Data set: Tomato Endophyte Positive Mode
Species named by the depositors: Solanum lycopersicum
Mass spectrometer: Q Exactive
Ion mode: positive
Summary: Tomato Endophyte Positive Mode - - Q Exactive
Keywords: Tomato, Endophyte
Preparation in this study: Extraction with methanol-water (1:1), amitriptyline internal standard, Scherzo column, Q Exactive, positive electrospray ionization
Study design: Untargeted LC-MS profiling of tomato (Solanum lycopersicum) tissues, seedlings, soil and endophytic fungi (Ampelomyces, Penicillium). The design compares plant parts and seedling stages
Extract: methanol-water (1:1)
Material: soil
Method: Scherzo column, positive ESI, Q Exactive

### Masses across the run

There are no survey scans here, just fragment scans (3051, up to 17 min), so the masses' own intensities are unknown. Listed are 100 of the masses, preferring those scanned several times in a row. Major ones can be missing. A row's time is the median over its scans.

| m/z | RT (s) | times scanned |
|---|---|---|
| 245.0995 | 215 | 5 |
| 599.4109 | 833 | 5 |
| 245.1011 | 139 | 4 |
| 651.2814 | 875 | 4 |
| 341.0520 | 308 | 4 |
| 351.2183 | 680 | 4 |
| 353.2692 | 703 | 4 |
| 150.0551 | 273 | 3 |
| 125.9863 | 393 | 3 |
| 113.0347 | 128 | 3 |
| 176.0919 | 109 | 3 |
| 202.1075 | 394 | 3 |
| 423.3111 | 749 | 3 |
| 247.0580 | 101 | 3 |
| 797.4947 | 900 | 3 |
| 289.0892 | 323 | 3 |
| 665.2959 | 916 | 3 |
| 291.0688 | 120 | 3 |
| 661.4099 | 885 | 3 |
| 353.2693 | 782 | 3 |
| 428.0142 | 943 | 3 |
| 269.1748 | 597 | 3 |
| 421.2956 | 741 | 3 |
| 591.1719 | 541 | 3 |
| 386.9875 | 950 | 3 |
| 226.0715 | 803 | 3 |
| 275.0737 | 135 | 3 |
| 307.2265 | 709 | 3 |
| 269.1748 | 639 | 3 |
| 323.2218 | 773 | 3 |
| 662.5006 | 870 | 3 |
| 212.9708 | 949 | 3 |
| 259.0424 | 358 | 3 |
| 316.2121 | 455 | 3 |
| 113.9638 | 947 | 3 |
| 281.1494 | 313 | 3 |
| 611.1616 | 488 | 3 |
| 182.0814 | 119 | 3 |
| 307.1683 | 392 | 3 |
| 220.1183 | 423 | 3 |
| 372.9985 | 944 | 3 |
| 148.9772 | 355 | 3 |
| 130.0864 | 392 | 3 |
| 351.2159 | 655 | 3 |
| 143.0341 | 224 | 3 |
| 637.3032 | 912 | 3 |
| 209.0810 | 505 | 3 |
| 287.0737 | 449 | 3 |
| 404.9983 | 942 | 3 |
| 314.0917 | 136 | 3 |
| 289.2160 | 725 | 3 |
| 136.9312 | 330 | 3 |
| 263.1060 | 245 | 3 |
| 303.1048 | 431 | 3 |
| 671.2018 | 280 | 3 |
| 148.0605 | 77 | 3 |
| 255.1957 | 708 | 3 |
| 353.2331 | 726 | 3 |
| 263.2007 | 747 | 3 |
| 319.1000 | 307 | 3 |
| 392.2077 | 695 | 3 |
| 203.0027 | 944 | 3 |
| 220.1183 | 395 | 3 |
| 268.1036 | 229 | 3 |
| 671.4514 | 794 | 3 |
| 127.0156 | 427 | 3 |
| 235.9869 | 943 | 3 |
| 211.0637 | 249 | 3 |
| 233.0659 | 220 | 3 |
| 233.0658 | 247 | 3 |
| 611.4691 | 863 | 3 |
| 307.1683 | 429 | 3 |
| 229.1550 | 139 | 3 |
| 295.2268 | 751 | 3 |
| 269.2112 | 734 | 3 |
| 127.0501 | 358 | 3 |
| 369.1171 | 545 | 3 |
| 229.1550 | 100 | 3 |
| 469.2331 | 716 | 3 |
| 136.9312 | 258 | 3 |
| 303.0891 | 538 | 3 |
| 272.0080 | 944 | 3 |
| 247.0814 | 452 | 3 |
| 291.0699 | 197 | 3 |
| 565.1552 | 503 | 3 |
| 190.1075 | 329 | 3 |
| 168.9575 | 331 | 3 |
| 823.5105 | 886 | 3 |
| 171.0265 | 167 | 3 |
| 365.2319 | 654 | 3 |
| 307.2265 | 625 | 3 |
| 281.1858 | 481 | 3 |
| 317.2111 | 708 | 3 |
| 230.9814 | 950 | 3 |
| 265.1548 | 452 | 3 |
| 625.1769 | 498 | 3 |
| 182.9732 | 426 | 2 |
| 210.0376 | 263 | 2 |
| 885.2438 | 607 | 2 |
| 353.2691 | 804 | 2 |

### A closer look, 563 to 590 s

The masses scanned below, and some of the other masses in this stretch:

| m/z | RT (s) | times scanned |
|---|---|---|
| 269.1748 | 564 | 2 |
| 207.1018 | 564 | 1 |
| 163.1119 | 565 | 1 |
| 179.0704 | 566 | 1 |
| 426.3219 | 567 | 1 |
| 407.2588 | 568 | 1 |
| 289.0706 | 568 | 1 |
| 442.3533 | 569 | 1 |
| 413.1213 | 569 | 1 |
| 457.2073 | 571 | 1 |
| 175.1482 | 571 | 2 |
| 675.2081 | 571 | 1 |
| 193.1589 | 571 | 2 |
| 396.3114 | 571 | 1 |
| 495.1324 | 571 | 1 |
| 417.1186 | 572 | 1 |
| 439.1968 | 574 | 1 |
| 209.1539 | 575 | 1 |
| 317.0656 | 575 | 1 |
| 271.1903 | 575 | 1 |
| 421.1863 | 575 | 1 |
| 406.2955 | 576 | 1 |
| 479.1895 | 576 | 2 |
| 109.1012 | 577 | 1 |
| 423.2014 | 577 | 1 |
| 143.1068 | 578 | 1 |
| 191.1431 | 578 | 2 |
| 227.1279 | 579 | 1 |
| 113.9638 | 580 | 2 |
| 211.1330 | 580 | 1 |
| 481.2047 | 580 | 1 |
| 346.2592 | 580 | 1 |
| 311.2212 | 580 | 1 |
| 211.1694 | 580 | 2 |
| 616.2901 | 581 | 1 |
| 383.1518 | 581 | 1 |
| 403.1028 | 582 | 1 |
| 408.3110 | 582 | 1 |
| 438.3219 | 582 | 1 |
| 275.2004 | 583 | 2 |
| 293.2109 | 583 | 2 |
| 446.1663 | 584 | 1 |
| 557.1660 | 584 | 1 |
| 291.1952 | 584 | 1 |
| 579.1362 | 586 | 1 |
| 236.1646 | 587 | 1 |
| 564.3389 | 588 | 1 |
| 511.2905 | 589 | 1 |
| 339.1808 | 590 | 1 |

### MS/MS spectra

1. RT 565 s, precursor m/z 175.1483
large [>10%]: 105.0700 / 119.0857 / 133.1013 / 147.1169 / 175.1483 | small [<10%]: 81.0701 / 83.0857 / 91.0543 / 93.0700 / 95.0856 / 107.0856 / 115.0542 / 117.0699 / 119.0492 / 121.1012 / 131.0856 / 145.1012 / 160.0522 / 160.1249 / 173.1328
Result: Composition C13H19+; not identified further.
Peak formulas, by exact mass:
81.0701 C6H9+ (C7H10 lost)
91.0543 C7H7+ (C6H12 lost)
95.0856 C7H11+ (C6H8 lost)
105.0700 C8H9+ (C5H10 lost)
107.0856 C8H11+ (C5H8 lost)
117.0699 C9H9+ (C4H10 lost)
119.0857 C9H11+ (C4H8 lost)
133.1013 C10H13+ (C3H6 lost)
145.1012 C11H13+ (C2H6 lost)
147.1169 C11H15+ (C2H4 lost)
175.1483 precursor
Possible structures for C13H20O [M+H-H2O]+ (probability):
2,5,5-trimethyl-1,3,6,7-tetrahydronaphthalen-2-ol, CC1(O)CC=C2C(=CCCC2(C)C)C1 (0.12)
CC1=CC2=CC(O)CC(C)(C)C2CC1 (in silico) (0.03)
other (0.85)

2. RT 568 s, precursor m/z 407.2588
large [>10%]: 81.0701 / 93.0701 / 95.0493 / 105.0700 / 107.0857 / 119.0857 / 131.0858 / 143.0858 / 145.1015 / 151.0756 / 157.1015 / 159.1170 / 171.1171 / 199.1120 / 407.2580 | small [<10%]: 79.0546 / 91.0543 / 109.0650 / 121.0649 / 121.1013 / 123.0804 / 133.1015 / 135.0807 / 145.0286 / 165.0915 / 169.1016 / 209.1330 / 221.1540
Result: Ion formula probably C27H35O3+.
Peak formulas, by exact mass:
79.0546 C6H7+
81.0701 C6H9+
91.0543 C7H7+
93.0701 C7H9+
95.0493 C6H7O+
105.0700 C8H9+
107.0857 C8H11+
109.0650 C7H9O+
119.0857 C9H11+
121.0649 C8H9O+
121.1013 C9H13+
123.0804 C8H11O+
131.0858 C10H11+
133.1015 C10H13+
135.0807 C9H11O+
143.0858 C11H11+
145.0286 C9H5O2+
145.1015 C11H13+
151.0756 C9H11O2+
157.1015 C12H13+
159.1170 C12H15+
165.0915 C10H13O2+
169.1016 C13H13+
171.1171 C13H15+
199.1120 C14H15O+
209.1330 C16H17+
221.1540 C14H21O2+
407.2580 precursor

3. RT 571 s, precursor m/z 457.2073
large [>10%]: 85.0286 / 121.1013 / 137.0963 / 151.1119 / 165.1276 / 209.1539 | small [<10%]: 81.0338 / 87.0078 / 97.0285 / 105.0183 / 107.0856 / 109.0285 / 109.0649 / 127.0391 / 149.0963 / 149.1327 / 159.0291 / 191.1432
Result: Composition C22H33O10+; not identified further. Likely class: Fatty Acyls.
Peak formulas, by exact mass:
81.0338 C5H5O+
85.0286 C4H5O2+
107.0856 C8H11+
109.0285 C6H5O2+
121.1013 C9H13+
127.0391 C6H7O3+
137.0963 C9H13O+
149.0963 C10H13O+
149.1327 C11H17+
151.1119 C10H15O+
165.1276 C11H17O+
191.1432 C13H19O+
209.1539 C13H21O2+

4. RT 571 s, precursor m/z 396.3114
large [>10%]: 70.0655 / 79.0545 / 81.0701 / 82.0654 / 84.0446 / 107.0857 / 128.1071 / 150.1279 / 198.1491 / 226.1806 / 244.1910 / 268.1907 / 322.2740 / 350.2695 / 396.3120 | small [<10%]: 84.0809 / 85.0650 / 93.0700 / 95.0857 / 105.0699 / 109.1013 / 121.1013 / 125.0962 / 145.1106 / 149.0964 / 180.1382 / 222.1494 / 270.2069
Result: Composition C23H42NO4+; not identified further.
Peak formulas, by exact mass:
70.0655 C4H8N+
79.0545 C6H7+
81.0701 C6H9+
82.0654 C5H8N+
84.0446 C4H6NO+
84.0809 C5H10N+
85.0650 C5H9O+
93.0700 C7H9+
95.0857 C7H11+
105.0699 C8H9+
107.0857 C8H11+
109.1013 C8H13+
121.1013 C9H13+
125.0962 C8H13O+
128.1071 C7H14NO+
149.0964 C10H13O+
150.1279 C10H16N+
180.1382 C11H18NO+
198.1491 C11H20NO2+
222.1494 C13H20NO2+
226.1806 C13H24NO2+
244.1910 C13H26NO3+
268.1907 C15H26NO3+
270.2069 C15H28NO3+
322.2740 C20H36NO2+ (C3H6O2 lost)
350.2695 C21H36NO3+ (C2H6O lost)
396.3120 precursor

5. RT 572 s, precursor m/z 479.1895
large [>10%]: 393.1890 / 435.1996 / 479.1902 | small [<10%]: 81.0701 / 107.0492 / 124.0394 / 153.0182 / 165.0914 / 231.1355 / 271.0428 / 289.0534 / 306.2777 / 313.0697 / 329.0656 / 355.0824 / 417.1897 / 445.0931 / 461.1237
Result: Ion C22H32NaO10+, likely [M+Na]+ of C22H32O10; structure open.
Peak formulas, by exact mass:
81.0701 C6H9+
107.0492 C7H7O+
153.0182 C7H5O4+
231.1355 C13H20NaO2+
289.0534 C9H14NaO9+
393.1890 C19H30NaO7+ (C3H2O3 lost)
417.1897 C21H30NaO7+ (CH2O3 lost)
435.1996 C21H32NaO8+ (CO2 lost)
479.1902 precursor

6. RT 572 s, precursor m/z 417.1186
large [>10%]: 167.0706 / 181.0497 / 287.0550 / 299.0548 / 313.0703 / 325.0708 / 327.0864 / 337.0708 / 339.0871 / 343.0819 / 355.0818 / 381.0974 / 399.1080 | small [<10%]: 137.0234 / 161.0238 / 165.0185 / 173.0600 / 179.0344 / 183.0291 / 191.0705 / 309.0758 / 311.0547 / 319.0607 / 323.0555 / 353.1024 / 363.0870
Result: Composition C21H21O9+; not identified further. Likely class: Flavonoids.
Peak formulas, by exact mass:
137.0234 C7H5O3+
161.0238 C9H5O3+
165.0185 C8H5O4+
167.0706 C9H11O3+
179.0344 C9H7O4+
181.0497 C9H9O4+
183.0291 C8H7O5+
191.0705 C11H11O3+
287.0550 C15H11O6+
299.0548 C16H11O6+
309.0758 C18H13O5+
313.0703 C17H13O6+
323.0555 C18H11O6+
325.0708 C18H13O6+ (C3H8O3 lost)
327.0864 C18H15O6+ (C3H6O3 lost)
337.0708 C19H13O6+
339.0871 C19H15O6+ (C2H6O3 lost)
343.0819 C18H15O7+ (C3H6O2 lost)
353.1024 C20H17O6+ (CH2O2 + H2O lost)
355.0818 C19H15O7+ (C2H6O2 lost)
363.0870 C21H15O6+ (3 H2O lost)
381.0974 C21H17O7+ (2 H2O lost)
399.1080 C21H19O8+ (H2O lost)

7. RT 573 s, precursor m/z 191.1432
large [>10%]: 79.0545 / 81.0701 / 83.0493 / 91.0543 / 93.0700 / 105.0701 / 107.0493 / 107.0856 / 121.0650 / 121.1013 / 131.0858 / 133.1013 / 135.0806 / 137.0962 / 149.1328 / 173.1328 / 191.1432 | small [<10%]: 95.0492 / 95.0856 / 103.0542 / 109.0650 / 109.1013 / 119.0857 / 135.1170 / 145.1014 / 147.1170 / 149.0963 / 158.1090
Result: Composition C13H19O+; not identified further.
Peak formulas, by exact mass:
79.0545 C6H7+
81.0701 C6H9+
83.0493 C5H7O+
91.0543 C7H7+
93.0700 C7H9+ (C6H10O lost)
95.0492 C6H7O+ (C7H12 lost)
95.0856 C7H11+ (C6H8O lost)
103.0542 C8H7+ (C5H12O lost)
105.0701 C8H9+ (C5H10O lost)
107.0493 C7H7O+ (C6H12 lost)
107.0856 C8H11+ (C5H8O lost)
109.0650 C7H9O+ (C6H10 lost)
109.1013 C8H13+ (C5H6O lost)
119.0857 C9H11+ (C4H8O lost)
121.0650 C8H9O+ (C5H10 lost)
121.1013 C9H13+ (C4H6O lost)
131.0858 C10H11+ (C3H8O lost)
133.1013 C10H13+ (C3H6O lost)
135.0806 C9H11O+ (C4H8 lost)
135.1170 C10H15+ (C3H4O lost)
137.0962 C9H13O+ (C4H6 lost)
145.1014 C11H13+ (C2H6O lost)
147.1170 C11H15+ (C2H4O lost)
149.0963 C10H13O+ (C3H6 lost)
149.1328 C11H17+ (C2H2O lost)
173.1328 C13H17+ (H2O lost)
191.1432 precursor

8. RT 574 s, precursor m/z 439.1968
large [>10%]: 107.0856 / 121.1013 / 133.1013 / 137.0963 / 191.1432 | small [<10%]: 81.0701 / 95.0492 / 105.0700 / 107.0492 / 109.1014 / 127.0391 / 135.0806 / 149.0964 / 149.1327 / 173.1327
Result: Composition C22H31O9+; not identified further.
Peak formulas, by exact mass:
105.0700 C8H9+
107.0856 C8H11+
109.1014 C8H13+
121.1013 C9H13+
133.1013 C10H13+
135.0806 C9H11O+
137.0963 C9H13O+
149.0964 C10H13O+
149.1327 C11H17+
173.1327 C13H17+
191.1432 C13H19O+

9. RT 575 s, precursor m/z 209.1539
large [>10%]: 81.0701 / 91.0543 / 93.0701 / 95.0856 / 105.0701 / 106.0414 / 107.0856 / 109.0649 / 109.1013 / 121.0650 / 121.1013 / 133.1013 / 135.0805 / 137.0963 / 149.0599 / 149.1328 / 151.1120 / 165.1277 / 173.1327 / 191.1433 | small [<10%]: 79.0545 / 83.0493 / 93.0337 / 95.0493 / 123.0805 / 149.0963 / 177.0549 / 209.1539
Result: Composition C13H21O2+; not identified further.
Peak formulas, by exact mass:
79.0545 C6H7+
81.0701 C6H9+
83.0493 C5H7O+
91.0543 C7H7+
93.0337 C6H5O+
93.0701 C7H9+
95.0493 C6H7O+
95.0856 C7H11+
105.0701 C8H9+
106.0414 C7H6O+•
107.0856 C8H11+
109.0649 C7H9O+
109.1013 C8H13+
121.0650 C8H9O+ (C5H12O lost)
121.1013 C9H13+ (C4H8O2 lost)
123.0805 C8H11O+ (C5H10O lost)
133.1013 C10H13+ (C3H8O2 lost)
135.0805 C9H11O+ (C4H10O lost)
137.0963 C9H13O+ (C4H8O lost)
149.0963 C10H13O+ (C3H8O lost)
149.1328 C11H17+ (C2H4O2 lost)
151.1120 C10H15O+ (C3H6O lost)
165.1277 C11H17O+ (C2H4O lost)
173.1327 C13H17+ (2 H2O lost)
191.1433 C13H19O+ (H2O lost)
209.1539 precursor

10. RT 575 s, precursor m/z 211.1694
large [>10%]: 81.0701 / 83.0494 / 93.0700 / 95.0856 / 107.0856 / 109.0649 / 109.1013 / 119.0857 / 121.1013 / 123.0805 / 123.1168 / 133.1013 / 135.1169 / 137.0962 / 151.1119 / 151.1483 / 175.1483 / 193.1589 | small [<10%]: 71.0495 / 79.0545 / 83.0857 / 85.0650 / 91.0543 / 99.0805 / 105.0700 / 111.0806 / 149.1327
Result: Composition C13H23O2+; not identified further.
Peak formulas, by exact mass:
81.0701 C6H9+
83.0494 C5H7O+
83.0857 C6H11+
85.0650 C5H9O+
93.0700 C7H9+
95.0856 C7H11+
99.0805 C6H11O+
105.0700 C8H9+
107.0856 C8H11+
109.0649 C7H9O+
109.1013 C8H13+
111.0806 C7H11O+
121.1013 C9H13+ (C4H10O2 lost)
123.0805 C8H11O+ (C5H12O lost)
123.1168 C9H15+ (C4H8O2 lost)
133.1013 C10H13+
135.1169 C10H15+ (C3H8O2 lost)
137.0962 C9H13O+ (C4H10O lost)
149.1327 C11H17+ (C2H6O2 lost)
151.1119 C10H15O+ (C3H8O lost)
151.1483 C11H19+ (C2H4O2 lost)
175.1483 C13H19+ (2 H2O lost)
193.1589 C13H21O+ (H2O lost)

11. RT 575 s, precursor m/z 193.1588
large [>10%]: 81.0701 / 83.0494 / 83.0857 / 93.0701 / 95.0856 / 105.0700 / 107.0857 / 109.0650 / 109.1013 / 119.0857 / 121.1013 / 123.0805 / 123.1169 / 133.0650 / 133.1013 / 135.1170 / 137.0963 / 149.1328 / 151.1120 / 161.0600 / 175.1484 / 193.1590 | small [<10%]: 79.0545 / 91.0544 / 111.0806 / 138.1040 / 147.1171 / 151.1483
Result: Composition C13H21O+; not identified further.
Peak formulas, by exact mass:
79.0545 C6H7+
81.0701 C6H9+
83.0494 C5H7O+
83.0857 C6H11+
91.0544 C7H7+
93.0701 C7H9+
95.0856 C7H11+ (C6H10O lost)
105.0700 C8H9+ (C5H12O lost)
107.0857 C8H11+ (C5H10O lost)
109.0650 C7H9O+ (C6H12 lost)
109.1013 C8H13+ (C5H8O lost)
111.0806 C7H11O+ (C6H10 lost)
119.0857 C9H11+ (C4H10O lost)
121.1013 C9H13+ (C4H8O lost)
123.0805 C8H11O+ (C5H10 lost)
123.1169 C9H15+ (C4H6O lost)
133.1013 C10H13+ (C3H8O lost)
135.1170 C10H15+ (C3H6O lost)
137.0963 C9H13O+ (C4H8 lost)
147.1171 C11H15+ (C2H6O lost)
149.1328 C11H17+ (C2H4O lost)
151.1120 C10H15O+ (C3H6 lost)
151.1483 C11H19+ (C2H2O lost)
175.1484 C13H19+ (H2O lost)
193.1590 precursor

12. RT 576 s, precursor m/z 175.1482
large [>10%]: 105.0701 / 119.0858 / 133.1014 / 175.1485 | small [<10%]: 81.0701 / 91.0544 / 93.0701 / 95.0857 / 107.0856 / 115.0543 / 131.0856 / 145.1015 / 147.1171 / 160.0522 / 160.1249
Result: Composition C13H19+; not identified further.
Peak formulas, by exact mass:
81.0701 C6H9+ (C7H10 lost)
91.0544 C7H7+ (C6H12 lost)
93.0701 C7H9+ (C6H10 lost)
95.0857 C7H11+ (C6H8 lost)
105.0701 C8H9+ (C5H10 lost)
107.0856 C8H11+ (C5H8 lost)
119.0858 C9H11+ (C4H8 lost)
131.0856 C10H11+ (C3H8 lost)
133.1014 C10H13+ (C3H6 lost)
145.1015 C11H13+ (C2H6 lost)
147.1171 C11H15+ (C2H4 lost)
175.1485 precursor
Possible structures for C13H20O [M+H-H2O]+ (probability):
2,5,5-trimethyl-1,3,6,7-tetrahydronaphthalen-2-ol, CC1(O)CC=C2C(=CCCC2(C)C)C1 (0.12)
CC1=CC2=CC(O)CC(C)(C)C2CC1 (in silico) (0.03)
other (0.85)

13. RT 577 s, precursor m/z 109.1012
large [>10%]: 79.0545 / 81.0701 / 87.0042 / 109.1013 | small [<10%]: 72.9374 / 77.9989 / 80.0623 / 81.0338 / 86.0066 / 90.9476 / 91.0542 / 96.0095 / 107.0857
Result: Composition C8H13+; not identified further.

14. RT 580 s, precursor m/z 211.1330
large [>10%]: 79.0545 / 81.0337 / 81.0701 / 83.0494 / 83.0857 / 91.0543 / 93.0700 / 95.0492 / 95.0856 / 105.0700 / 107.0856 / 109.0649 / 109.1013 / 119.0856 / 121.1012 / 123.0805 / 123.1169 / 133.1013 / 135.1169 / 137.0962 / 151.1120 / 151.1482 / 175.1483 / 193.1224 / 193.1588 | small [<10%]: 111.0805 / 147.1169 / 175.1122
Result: Composition C12H19O3+; not identified further.
Peak formulas, by exact mass:
79.0545 C6H7+
81.0337 C5H5O+
81.0701 C6H9+
83.0494 C5H7O+
83.0857 C6H11+
91.0543 C7H7+
93.0700 C7H9+
95.0492 C6H7O+
95.0856 C7H11+
105.0700 C8H9+
107.0856 C8H11+
109.0649 C7H9O+
109.1013 C8H13+
111.0805 C7H11O+
119.0856 C9H11+ (C3H8O3 lost)
121.1012 C9H13+ (C3H6O3 lost)
123.0805 C8H11O+ (C4H8O2 lost)
123.1169 C9H15+ (C3H4O3 lost)
133.1013 C10H13+ (C2H6O3 lost)
135.1169 C10H15+ (C2H4O3 lost)
137.0962 C9H13O+ (C3H6O2 lost)
147.1169 C11H15+ (CH2O2 + H2O lost)
151.1120 C10H15O+ (C2H4O2 lost)
175.1122 C12H15O+ (2 H2O lost)
193.1224 C12H17O2+ (H2O lost)

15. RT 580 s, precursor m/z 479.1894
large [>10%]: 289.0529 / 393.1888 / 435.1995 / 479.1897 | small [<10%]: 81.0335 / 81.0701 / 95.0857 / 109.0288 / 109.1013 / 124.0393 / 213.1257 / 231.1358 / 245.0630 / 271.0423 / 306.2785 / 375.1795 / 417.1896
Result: Ion C22H32NaO10+, likely [M+Na]+ of C22H32O10; structure open.
Peak formulas, by exact mass:
81.0701 C6H9+
231.1358 C13H20NaO2+
245.0630 C8H14NaO7+
271.0423 C9H12NaO8+
289.0529 C9H14NaO9+
393.1888 C19H30NaO7+ (C3H2O3 lost)
417.1896 C21H30NaO7+ (CH2O3 lost)
435.1995 C21H32NaO8+ (CO2 lost)
479.1897 precursor
Possible structures for C22H32O10 [M+Na]+ (probability):
CC1=CC(=O)CC(C)(C)C1C=CC(C)OC1OC(COC(=O)CC(=O)O)C(O)C(O)C1O (in silico) (0.16)
other (0.84)

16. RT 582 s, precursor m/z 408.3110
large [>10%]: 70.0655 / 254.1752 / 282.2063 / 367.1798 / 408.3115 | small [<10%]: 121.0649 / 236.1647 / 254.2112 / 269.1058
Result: Ion formula probably C24H42NO4+.
Peak formulas, by exact mass:
70.0655 C4H8N+
121.0649 C8H9O+
236.1647 C14H22NO2+
254.1752 C14H24NO3+
282.2063 C16H28NO3+
408.3115 precursor

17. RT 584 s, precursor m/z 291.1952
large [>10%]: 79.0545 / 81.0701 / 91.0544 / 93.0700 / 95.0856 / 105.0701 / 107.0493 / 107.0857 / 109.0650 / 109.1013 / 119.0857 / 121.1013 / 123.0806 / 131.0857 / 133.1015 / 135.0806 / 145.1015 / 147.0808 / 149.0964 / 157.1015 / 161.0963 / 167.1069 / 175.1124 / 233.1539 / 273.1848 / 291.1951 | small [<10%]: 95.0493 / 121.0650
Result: Composition C18H27O3+; not identified further.
Peak formulas, by exact mass:
79.0545 C6H7+
81.0701 C6H9+
91.0544 C7H7+
93.0700 C7H9+
95.0493 C6H7O+
95.0856 C7H11+
105.0701 C8H9+
107.0493 C7H7O+
107.0857 C8H11+
109.0650 C7H9O+
109.1013 C8H13+
119.0857 C9H11+
121.0650 C8H9O+
121.1013 C9H13+
123.0806 C8H11O+
131.0857 C10H11+
133.1015 C10H13+
135.0806 C9H11O+
145.1015 C11H13+
147.0808 C10H11O+
149.0964 C10H13O+
157.1015 C12H13+
161.0963 C11H13O+
167.1069 C10H15O2+
175.1124 C12H15O+
233.1539 C15H21O2+ (C3H6O lost)
273.1848 C18H25O2+ (H2O lost)
291.1951 precursor

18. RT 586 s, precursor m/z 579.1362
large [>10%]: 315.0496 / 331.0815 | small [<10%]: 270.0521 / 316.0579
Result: Ion C26H27O15+, likely [M+H]+ of C26H26O15; structure open. Likely class: Flavonoids.
Peak formulas, by exact mass:
315.0496 C16H11O7+
331.0815 C17H15O7+
Possible structures (probability):
COc1cc(-c2[o+]c3cc(O)cc(O)c3cc2OC2OC(COC(=O)CC(=O)O)C(O)C(O)C2O)cc(OC)c1O as [M]+ (0.19)
tricin 7-(6-malonylglucoside), COc1cc(-c2cc(=O)c3c(O)cc(OC4OC(COC(=O)CC(=O)O)C(O)C(O)C4O)cc3o2)cc(OC)c1O as [M+H]+ (0.10)
other (0.71)

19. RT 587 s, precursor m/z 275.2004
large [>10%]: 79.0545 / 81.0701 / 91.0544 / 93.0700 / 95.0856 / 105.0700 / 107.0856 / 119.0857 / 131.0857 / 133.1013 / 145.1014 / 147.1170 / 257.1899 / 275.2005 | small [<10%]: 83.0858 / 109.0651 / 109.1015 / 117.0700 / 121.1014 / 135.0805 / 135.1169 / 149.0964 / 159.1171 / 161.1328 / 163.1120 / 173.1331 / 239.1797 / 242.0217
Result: Composition C18H27O2+; not identified further. Likely class: Fatty Acyls.
Peak formulas, by exact mass:
79.0545 C6H7+
81.0701 C6H9+
83.0858 C6H11+
91.0544 C7H7+
93.0700 C7H9+
95.0856 C7H11+
105.0700 C8H9+
107.0856 C8H11+
109.0651 C7H9O+
109.1015 C8H13+
117.0700 C9H9+
119.0857 C9H11+
121.1014 C9H13+
131.0857 C10H11+
133.1013 C10H13+
135.0805 C9H11O+
135.1169 C10H15+
145.1014 C11H13+
147.1170 C11H15+
149.0964 C10H13O+
159.1171 C12H15+
161.1328 C12H17+
163.1120 C11H15O+
173.1331 C13H17+
239.1797 C18H23+ (2 H2O lost)
257.1899 C18H25O+ (H2O lost)
275.2005 precursor

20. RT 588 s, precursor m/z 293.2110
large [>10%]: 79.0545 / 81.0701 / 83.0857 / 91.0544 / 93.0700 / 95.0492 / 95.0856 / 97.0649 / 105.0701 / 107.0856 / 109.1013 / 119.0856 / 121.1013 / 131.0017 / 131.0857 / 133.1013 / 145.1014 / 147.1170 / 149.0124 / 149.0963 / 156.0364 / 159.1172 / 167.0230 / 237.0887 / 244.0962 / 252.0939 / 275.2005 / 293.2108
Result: Composition C18H29O3+; not identified further. Likely class: Fatty Acyls.
Peak formulas, by exact mass:
79.0545 C6H7+
81.0701 C6H9+
83.0857 C6H11+
91.0544 C7H7+
93.0700 C7H9+
95.0492 C6H7O+
95.0856 C7H11+
97.0649 C6H9O+
105.0701 C8H9+
107.0856 C8H11+
109.1013 C8H13+
119.0856 C9H11+
121.1013 C9H13+
131.0857 C10H11+
133.1013 C10H13+
145.1014 C11H13+
147.1170 C11H15+
149.0963 C10H13O+
159.1172 C12H15+
275.2005 C18H27O2+ (H2O lost)
293.2108 precursor

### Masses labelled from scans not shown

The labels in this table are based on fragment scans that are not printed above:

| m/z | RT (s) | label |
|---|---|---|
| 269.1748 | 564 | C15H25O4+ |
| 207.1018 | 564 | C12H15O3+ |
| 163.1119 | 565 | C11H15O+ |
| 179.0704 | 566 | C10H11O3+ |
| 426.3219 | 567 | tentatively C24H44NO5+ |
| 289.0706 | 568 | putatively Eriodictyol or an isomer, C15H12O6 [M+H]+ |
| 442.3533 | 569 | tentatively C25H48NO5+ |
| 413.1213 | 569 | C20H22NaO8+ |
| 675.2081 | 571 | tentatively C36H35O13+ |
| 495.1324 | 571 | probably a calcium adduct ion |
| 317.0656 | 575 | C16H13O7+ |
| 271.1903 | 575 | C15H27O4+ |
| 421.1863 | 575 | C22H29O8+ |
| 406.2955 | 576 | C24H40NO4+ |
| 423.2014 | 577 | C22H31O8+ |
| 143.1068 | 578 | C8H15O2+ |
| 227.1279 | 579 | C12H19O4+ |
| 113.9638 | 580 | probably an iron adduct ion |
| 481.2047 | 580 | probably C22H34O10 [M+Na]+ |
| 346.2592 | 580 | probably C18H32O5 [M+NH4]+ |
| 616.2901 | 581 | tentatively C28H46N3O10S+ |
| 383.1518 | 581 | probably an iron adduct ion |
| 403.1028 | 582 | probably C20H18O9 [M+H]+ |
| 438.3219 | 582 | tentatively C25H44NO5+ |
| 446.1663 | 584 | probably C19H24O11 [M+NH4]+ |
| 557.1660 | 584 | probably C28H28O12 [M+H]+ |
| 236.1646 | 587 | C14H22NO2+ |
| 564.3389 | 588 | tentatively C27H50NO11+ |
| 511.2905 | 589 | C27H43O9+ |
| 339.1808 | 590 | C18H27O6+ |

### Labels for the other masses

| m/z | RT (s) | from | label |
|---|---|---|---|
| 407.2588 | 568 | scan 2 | tentatively C27H35O3+ |
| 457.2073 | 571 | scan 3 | C22H33O10+ |
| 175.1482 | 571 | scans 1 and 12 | C13H19+ |
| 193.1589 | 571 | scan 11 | C13H21O+ |
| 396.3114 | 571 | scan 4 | C23H42NO4+ |
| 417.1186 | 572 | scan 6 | C21H21O9+ |
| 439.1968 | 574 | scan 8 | C22H31O9+ |
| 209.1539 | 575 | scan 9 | C13H21O2+ |
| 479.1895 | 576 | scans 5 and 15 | probably C22H32O10 [M+Na]+ |
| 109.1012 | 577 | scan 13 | probably C8H13+ |
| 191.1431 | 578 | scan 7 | C13H19O+ |
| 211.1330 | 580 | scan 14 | C12H19O3+ |
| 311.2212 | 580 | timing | probably [M+H-H2O]+ of the molecule that gives 346.2592 (C18H32O5) |
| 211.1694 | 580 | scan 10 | C13H23O2+ |
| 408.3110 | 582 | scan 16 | tentatively C24H42NO4+ |
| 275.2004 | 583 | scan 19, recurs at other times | C18H27O2+ (perhaps background, or a peak's tail) |
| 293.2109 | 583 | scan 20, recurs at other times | C18H29O3+ (perhaps background, or a peak's tail) |
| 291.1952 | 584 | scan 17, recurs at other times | C18H27O3+ (perhaps background, or a peak's tail) |
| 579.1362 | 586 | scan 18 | probably C26H26O15 [M+H]+ |

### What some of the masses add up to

- At 580 s, 2 masses probably come from one molecule, C18H32O5: 346.2592 [M+NH4]+ and 311.2212 [M+H-H2O]+.